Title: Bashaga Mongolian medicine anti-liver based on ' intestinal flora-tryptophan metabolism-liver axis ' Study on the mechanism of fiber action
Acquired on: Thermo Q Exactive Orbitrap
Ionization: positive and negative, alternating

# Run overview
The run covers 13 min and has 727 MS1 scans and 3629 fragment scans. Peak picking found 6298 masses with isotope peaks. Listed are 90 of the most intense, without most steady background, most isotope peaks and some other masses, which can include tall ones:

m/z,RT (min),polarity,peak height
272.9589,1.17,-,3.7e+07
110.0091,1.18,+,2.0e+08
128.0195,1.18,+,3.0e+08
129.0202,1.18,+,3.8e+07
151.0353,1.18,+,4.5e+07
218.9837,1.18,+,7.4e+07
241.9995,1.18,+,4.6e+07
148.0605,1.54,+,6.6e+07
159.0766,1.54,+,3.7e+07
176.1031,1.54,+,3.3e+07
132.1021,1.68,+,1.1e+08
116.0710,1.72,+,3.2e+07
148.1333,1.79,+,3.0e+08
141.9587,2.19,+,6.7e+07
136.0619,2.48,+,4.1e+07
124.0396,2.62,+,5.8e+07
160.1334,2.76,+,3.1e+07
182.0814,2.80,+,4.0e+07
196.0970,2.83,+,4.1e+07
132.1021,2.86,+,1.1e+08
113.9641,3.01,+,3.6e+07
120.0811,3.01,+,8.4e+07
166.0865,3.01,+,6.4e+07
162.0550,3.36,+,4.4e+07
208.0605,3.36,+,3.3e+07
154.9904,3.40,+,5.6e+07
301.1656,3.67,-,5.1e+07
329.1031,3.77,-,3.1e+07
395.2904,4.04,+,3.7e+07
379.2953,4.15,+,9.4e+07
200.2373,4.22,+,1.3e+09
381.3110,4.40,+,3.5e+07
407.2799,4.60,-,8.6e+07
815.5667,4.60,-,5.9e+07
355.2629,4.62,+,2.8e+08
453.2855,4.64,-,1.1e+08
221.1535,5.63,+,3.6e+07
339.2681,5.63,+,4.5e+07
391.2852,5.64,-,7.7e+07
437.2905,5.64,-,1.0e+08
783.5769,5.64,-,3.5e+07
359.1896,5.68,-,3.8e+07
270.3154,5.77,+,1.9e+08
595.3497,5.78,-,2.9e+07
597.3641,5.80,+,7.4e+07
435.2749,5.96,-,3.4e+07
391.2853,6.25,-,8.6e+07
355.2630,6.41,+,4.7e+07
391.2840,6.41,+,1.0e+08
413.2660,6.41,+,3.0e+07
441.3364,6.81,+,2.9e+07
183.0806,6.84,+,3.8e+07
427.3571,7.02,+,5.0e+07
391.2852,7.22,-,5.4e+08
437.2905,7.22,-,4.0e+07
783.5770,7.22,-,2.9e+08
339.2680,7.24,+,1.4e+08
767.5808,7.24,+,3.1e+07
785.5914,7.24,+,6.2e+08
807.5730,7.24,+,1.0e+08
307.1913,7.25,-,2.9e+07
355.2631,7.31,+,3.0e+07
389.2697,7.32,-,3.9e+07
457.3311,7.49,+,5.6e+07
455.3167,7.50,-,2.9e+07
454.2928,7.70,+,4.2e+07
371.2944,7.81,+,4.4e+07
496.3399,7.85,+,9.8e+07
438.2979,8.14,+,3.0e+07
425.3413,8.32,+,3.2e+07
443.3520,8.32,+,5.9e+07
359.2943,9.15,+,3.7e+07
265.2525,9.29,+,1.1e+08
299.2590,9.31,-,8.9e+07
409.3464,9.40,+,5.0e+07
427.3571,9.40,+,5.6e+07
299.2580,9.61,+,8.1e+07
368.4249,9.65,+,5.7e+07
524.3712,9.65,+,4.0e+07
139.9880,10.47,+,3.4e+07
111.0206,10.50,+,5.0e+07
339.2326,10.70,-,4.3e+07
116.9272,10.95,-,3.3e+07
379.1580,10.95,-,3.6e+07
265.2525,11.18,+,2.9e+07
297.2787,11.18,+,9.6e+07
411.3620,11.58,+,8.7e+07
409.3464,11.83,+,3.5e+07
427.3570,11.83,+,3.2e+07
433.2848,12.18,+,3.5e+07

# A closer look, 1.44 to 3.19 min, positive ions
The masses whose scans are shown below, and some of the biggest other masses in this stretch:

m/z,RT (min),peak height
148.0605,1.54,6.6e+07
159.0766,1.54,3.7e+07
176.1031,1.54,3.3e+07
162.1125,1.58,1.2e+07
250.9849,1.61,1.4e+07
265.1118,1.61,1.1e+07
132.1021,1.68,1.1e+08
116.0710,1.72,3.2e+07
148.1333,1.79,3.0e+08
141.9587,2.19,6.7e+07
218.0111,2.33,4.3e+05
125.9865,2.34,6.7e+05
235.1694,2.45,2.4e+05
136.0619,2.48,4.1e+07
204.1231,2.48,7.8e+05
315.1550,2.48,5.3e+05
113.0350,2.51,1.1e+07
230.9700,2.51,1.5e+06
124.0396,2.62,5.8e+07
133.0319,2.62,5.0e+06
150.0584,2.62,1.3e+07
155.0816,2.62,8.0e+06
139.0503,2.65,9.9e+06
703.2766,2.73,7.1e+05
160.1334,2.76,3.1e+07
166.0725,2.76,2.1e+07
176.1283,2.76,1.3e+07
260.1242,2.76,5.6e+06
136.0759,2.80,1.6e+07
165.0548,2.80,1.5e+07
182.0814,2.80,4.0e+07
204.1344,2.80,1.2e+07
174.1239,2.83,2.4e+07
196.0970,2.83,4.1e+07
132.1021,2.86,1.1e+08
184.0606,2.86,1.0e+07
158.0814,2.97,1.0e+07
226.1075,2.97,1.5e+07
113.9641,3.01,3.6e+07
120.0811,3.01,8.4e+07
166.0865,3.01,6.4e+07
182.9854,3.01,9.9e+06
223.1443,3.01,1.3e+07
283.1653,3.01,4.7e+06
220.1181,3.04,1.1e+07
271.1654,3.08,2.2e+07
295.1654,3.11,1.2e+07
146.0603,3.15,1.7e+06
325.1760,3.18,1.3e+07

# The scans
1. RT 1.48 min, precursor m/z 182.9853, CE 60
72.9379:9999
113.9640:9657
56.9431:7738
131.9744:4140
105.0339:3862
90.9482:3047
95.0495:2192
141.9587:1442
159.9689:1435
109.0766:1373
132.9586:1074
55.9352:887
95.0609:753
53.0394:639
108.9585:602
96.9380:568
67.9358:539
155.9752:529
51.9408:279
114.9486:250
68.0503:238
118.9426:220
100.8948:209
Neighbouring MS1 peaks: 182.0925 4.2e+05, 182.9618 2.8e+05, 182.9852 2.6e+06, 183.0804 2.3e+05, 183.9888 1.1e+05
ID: Likely inorganic or metal-containing ion.

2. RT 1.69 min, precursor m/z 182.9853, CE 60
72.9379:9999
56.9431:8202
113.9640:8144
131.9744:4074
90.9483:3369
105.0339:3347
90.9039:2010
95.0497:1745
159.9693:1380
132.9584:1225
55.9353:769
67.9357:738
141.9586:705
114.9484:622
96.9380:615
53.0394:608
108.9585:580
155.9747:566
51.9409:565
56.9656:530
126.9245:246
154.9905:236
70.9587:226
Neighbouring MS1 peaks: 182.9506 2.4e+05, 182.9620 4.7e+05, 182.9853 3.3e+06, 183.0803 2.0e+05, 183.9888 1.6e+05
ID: Likely inorganic or metal-containing ion.

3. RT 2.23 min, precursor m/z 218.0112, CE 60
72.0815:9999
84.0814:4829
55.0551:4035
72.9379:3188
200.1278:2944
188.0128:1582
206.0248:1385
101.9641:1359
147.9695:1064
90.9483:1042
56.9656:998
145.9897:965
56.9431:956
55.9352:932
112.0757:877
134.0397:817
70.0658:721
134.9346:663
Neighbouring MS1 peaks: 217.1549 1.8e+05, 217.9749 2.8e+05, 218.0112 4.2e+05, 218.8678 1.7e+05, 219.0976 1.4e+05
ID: Unknown. The spectrum may be mixed.

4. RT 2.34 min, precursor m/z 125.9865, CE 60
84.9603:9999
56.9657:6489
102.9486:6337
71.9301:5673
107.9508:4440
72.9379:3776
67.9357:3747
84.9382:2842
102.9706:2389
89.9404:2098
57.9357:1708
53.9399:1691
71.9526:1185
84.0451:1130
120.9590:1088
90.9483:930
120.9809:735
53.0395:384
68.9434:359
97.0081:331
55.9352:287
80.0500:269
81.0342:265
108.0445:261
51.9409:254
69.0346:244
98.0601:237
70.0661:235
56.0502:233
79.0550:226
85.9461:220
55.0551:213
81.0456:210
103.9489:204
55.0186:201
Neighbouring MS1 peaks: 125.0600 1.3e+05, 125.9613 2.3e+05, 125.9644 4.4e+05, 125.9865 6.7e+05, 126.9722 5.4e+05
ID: Likely inorganic or metal-containing ion. The spectrum may be mixed.

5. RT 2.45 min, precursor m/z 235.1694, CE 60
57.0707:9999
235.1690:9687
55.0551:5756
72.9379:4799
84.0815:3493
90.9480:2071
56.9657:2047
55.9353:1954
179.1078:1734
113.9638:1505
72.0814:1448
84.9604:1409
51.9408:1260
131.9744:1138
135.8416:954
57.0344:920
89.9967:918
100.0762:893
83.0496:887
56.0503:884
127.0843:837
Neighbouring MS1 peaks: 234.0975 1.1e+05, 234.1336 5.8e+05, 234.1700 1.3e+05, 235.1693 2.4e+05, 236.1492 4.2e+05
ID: Small ions: 84.0815 C5H10N+, 83.0496 C5H7O+, 72.0814 C4H10N+. The spectrum may be mixed.

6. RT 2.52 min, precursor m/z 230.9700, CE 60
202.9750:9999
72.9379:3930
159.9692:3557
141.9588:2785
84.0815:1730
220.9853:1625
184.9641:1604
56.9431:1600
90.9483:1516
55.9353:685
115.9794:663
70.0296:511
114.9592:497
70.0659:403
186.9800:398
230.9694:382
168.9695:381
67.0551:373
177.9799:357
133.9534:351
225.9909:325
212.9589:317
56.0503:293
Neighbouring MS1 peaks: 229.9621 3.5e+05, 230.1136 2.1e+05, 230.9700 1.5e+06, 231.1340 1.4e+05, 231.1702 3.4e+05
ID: Likely inorganic or metal-containing ion.

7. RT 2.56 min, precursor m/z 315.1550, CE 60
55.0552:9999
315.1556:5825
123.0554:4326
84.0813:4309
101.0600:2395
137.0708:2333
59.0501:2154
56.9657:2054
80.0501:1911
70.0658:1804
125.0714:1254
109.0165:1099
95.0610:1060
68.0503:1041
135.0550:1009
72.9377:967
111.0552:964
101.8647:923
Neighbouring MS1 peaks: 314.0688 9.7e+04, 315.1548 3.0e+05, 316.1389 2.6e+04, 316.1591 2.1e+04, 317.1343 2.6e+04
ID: The ion is C14H23N2O6+. This ion alone may not settle the call.
Fragment ions:
- 315.1556 precursor
- 137.0708 C7H9N2O+
- 135.0550 C7H7N2O+
- 125.0714 C6H9N2O+
- 123.0554 C6H7N2O+
- 111.0552 C5H7N2O+
- 109.0165 C5H3NO2+•
- 101.0600 C5H9O2+
- 95.0610 C5H7N2+
- 84.0813 C5H10N+
- 80.0501 C5H6N+
- 70.0658 C4H8N+
- 68.0503 C4H6N+
- 59.0501 C3H7O+
- 55.0552 C4H7+

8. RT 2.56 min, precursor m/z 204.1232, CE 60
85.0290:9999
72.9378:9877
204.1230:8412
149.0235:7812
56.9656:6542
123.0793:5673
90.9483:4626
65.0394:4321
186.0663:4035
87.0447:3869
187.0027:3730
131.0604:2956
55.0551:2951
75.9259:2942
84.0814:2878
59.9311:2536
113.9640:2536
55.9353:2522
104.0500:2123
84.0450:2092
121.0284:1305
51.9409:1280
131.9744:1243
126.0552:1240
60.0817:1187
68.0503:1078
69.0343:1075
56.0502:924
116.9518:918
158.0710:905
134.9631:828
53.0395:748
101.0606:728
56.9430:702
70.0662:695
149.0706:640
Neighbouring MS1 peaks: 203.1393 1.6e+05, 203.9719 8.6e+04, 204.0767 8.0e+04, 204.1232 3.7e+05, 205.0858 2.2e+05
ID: Ion formula probably C9H18NO4+. Some main peaks are unassigned, so the spectrum may be mixed. The spectrum may be mixed.

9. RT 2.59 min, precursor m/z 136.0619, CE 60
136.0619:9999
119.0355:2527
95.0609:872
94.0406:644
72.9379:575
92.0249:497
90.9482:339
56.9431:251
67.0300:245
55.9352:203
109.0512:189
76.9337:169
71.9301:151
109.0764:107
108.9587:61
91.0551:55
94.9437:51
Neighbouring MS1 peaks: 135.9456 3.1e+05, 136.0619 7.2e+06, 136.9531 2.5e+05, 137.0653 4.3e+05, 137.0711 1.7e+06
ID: The ion is C5H6N5+. A better scan would help confirm this.
Fragment ions:
- 136.0619 precursor
- 119.0355 C5H3N4+
- 109.0512 C4H5N4+
- 94.0406 C4H4N3+
- 92.0249 C4H2N3+
- 67.0300 C3H3N2+

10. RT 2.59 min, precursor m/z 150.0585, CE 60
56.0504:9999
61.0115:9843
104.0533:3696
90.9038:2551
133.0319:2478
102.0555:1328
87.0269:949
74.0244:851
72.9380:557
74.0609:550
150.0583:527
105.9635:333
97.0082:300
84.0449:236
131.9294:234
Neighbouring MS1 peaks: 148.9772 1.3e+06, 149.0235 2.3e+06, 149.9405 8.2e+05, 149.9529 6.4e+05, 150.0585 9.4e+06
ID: Best structure, with high confidence: Methionine, CSCCC(N)C(=O)O (C5H11NO2S, [M+H]+). Likely class: Carboxylic acids and derivatives.
Fragment ions:
- 150.0583 precursor
- 133.0319 C5H9O2S+
- 104.0533 C4H10NS+
- 102.0555 C4H8NO2+
- 87.0269 C4H7S+
- 74.0609 C3H8NO+
- 74.0244 C2H4NO2+
- 61.0115 C2H5S+
- 56.0504 C3H6N+
Chance of each structure for C5H11NO2S [M+H]+:
- Methionine, CSCCC(N)C(=O)O: 0.91
- something else: 0.09

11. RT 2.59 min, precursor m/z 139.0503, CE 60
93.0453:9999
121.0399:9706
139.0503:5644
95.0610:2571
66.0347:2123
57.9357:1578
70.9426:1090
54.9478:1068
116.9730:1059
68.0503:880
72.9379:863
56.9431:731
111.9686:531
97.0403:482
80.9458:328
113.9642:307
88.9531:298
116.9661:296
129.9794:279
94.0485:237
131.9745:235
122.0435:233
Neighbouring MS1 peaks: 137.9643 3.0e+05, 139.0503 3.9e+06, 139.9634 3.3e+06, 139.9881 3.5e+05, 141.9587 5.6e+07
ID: Tentatively Urocanic acid, O=C(O)C=Cc1cnc[nH]1 (C6H6N2O2, [M+H]+). Likely class: Azoles.
Fragment ions:
- 139.0503 precursor
- 121.0399 C6H5N2O+
- 97.0403 C4H5N2O+
- 95.0610 C5H7N2+
- 93.0453 C5H5N2+
- 68.0503 C4H6N+
- 66.0347 C4H4N+
Chance of each structure for C6H6N2O2 [M+H]+:
- Urocanic acid, O=C(O)C=Cc1cnc[nH]1: 0.54
- 2-(2H-pyrimidin-5-ylidene)acetic acid, O=C(O)C=C1C=NCN=C1: 0.28
- 2-(1H-pyrimidin-6-ylidene)acetic acid, O=C(O)C=C1C=CN=CN1: 0.07
- something else: 0.11

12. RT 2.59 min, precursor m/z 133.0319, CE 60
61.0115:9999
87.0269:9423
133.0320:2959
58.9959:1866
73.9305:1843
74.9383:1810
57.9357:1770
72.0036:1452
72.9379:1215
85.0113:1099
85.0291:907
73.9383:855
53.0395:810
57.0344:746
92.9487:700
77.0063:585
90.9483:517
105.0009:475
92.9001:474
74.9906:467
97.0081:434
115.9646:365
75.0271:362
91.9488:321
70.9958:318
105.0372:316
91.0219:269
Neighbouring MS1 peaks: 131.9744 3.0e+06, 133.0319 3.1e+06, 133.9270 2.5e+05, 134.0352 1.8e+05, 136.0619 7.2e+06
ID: Comes out with scan 10, and the two masses fit one molecule, C5H11NO2S, as [M+H]+ there and [M+H-NH3]+ here. That would make the ion C5H9O2S+.
Fragment ions:
- 133.0320 precursor
- 105.0009 C3H5O2S+
- 87.0269 C4H7S+
- 85.0291 C4H5O2+
- 85.0113 C4H5S+
- 77.0063 C2H5OS+
- 74.9906 C2H3OS+
- 61.0115 C2H5S+
- 58.9959 C2H3S+
- 57.0344 C3H5O+
- 53.0395 C4H5+
Chance of each structure for C5H8O2S [M+H]+:
- 3-methylsulfanyloxolan-2-one, CSC1CCOC1=O: 0.42
- something else: 0.58

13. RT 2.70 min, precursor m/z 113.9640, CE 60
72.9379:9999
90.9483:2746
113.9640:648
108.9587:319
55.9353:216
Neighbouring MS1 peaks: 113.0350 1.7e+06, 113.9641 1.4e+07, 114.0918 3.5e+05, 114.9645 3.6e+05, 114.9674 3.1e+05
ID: Likely inorganic or metal-containing ion.

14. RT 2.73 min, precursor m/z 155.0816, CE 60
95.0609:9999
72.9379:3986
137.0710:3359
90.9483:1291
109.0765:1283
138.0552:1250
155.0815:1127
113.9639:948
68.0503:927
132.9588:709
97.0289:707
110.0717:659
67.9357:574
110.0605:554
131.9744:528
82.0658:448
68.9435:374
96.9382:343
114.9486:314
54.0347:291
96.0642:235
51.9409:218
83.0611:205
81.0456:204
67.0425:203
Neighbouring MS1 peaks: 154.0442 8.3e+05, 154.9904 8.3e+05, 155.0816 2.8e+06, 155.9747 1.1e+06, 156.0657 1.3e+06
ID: C7H11N2O2+; most likely C7H10N2O2 as [M+H]+. No structure assigned.
Fragment ions:
- 155.0815 precursor
- 138.0552 C7H8NO2+
- 137.0710 C7H9N2O+
- 110.0605 C6H8NO+
- 109.0765 C6H9N2+
- 97.0289 C5H5O2+
- 95.0609 C5H7N2+
- 82.0658 C5H8N+
- 68.0503 C4H6N+
Chance of each structure for C7H10N2O2 [M+H]+:
- 3-(1-methylimidazol-4-yl)propanoic acid, Cn1cnc(CCC(=O)O)c1: 0.21
- something else: 0.79

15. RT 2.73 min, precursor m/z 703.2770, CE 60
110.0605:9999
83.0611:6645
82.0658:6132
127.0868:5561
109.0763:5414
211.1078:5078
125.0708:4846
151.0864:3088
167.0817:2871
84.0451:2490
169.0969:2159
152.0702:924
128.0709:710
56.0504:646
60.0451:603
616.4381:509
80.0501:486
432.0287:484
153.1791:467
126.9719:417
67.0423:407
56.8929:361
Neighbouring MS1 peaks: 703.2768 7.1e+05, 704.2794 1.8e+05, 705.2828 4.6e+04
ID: Small ions: 128.0709 C6H10NO2+, 127.0868 C6H11N2O+, 110.0605 C6H8NO+, 109.0763 C6H9N2+, 84.0451 C4H6NO+, 83.0611 C4H7N2+, 82.0658 C5H8N+, 60.0451 C2H6NO+.

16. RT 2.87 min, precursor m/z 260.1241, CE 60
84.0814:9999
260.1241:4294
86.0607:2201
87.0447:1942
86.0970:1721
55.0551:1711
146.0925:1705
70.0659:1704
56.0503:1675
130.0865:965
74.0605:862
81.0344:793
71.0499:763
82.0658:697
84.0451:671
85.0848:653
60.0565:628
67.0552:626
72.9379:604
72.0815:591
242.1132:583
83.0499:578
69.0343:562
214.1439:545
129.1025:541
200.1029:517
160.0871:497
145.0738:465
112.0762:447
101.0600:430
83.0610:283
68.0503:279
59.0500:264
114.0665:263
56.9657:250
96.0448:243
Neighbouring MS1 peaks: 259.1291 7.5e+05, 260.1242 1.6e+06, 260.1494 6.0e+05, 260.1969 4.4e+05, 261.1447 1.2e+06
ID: Ion formula probably C10H18N3O5+. The spectrum may be mixed.
Fragment ions:
- 260.1241 precursor
- 200.1029 C8H14N3O3+
- 160.0871 C9H10N3+
- 146.0925 C5H12N3O2+
- 130.0865 C6H12NO2+
- 129.1025 C6H13N2O+
- 112.0762 C6H10NO+
- 101.0600 C5H9O2+
- 87.0447 C4H7O2+
- 86.0970 C5H12N+
- 86.0607 C4H8NO+
- 84.0814 C5H10N+
- 84.0451 C4H6NO+
- 83.0499 C5H7O+
- 82.0658 C5H8N+
- 81.0344 C5H5O+
- 74.0605 C3H8NO+
- 72.0815 C4H10N+
- 71.0499 C4H7O+
- 70.0659 C4H8N+
- 69.0343 C4H5O+
- 67.0552 C5H7+
- 56.0503 C3H6N+
- 55.0551 C4H7+

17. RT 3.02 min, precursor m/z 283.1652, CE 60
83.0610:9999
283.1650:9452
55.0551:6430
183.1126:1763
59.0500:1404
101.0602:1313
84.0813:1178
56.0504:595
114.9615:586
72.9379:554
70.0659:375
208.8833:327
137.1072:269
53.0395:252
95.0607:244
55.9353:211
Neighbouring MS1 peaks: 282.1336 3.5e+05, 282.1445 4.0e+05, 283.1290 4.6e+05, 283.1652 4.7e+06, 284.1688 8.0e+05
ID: Ion formula probably C14H23N2O4+. This ion alone may not settle the call.
Fragment ions:
- 283.1650 precursor
- 101.0602 C5H9O2+
- 84.0813 C5H10N+
- 83.0610 C4H7N2+
- 59.0500 C3H7O+
- 56.0504 C3H6N+
- 55.0551 C4H7+

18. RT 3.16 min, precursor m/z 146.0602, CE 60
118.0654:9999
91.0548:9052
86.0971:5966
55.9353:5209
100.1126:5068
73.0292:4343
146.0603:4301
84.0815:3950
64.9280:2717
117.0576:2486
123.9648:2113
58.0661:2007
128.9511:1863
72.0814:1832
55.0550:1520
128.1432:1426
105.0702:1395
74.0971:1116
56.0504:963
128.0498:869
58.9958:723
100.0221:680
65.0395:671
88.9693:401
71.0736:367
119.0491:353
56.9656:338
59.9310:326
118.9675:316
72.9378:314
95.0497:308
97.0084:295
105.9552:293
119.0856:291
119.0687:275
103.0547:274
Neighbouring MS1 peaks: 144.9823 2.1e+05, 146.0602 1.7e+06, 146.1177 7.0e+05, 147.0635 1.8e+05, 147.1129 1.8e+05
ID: The ion is C9H8NO+. Possibly formed in the source. Some main peaks are unassigned, so the spectrum may be mixed.

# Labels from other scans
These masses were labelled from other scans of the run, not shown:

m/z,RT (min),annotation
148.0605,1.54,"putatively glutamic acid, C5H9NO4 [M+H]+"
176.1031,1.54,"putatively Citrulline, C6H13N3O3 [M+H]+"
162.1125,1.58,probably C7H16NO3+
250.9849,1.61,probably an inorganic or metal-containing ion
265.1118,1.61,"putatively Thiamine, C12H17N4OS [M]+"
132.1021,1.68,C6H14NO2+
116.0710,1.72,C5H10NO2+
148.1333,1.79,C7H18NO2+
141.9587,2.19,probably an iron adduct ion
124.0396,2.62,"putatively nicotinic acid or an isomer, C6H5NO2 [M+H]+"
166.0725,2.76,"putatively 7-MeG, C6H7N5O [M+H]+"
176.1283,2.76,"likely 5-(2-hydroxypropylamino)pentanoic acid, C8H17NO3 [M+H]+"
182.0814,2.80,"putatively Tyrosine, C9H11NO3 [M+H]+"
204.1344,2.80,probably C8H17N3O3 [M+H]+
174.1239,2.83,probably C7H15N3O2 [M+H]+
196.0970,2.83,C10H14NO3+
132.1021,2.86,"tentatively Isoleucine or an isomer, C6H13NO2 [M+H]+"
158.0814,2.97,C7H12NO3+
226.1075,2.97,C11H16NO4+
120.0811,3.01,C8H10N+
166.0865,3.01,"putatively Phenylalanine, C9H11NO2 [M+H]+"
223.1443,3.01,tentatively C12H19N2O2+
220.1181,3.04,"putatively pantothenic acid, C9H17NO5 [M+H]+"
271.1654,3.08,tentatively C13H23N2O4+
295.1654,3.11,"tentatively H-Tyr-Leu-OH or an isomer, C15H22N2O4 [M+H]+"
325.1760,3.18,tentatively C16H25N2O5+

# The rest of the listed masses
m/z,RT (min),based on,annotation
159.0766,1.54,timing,probably [M+H-NH3]+ of the molecule that gives 176.1031 (putatively Citrulline)
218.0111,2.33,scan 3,unlabelled
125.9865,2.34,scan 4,probably an inorganic or metal-containing ion
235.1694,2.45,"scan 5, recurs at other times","unlabelled (perhaps background, or a peak's tail)"
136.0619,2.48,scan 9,probably C5H6N5+
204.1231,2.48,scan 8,tentatively C9H18NO4+ (the spectrum may be mixed)
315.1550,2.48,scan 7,probably C14H23N2O6+
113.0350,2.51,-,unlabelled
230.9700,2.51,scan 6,probably an inorganic or metal-containing ion
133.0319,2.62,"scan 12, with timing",probably [M+H-NH3]+ of the molecule that gives 150.0584 (Methionine)
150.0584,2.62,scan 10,"Methionine, C5H11NO2S [M+H]+"
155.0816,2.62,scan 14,probably C7H10N2O2 [M+H]+
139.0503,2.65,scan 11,"tentatively Urocanic acid, C6H6N2O2 [M+H]+"
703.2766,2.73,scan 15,unlabelled
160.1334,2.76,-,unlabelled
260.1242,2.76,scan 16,tentatively C10H18N3O5+ (the spectrum may be mixed)
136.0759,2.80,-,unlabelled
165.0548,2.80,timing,probably [M+H-NH3]+ of the molecule that gives 182.0814 (putatively Tyrosine)
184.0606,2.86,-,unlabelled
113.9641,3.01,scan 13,probably an inorganic or metal-containing ion
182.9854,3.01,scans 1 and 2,probably an inorganic or metal-containing ion
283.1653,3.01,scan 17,tentatively C14H23N2O4+
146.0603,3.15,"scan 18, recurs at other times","probably C9H8NO+ (the spectrum may be mixed) (perhaps background, or a peak's tail)"

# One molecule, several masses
- At 1.54 min, 2 masses probably come from one molecule, putatively Citrulline (C6H13N3O3): 176.1031 [M+H]+ and 159.0766 [M+H-NH3]+.
- At 2.62 min, 2 masses probably come from one molecule, Methionine (C5H11NO2S): 150.0584 [M+H]+ and 133.0319 [M+H-NH3]+.
- At 2.80 min, 2 masses probably come from one molecule, putatively Tyrosine (C9H11NO3): 182.0814 [M+H]+ and 165.0548 [M+H-NH3]+.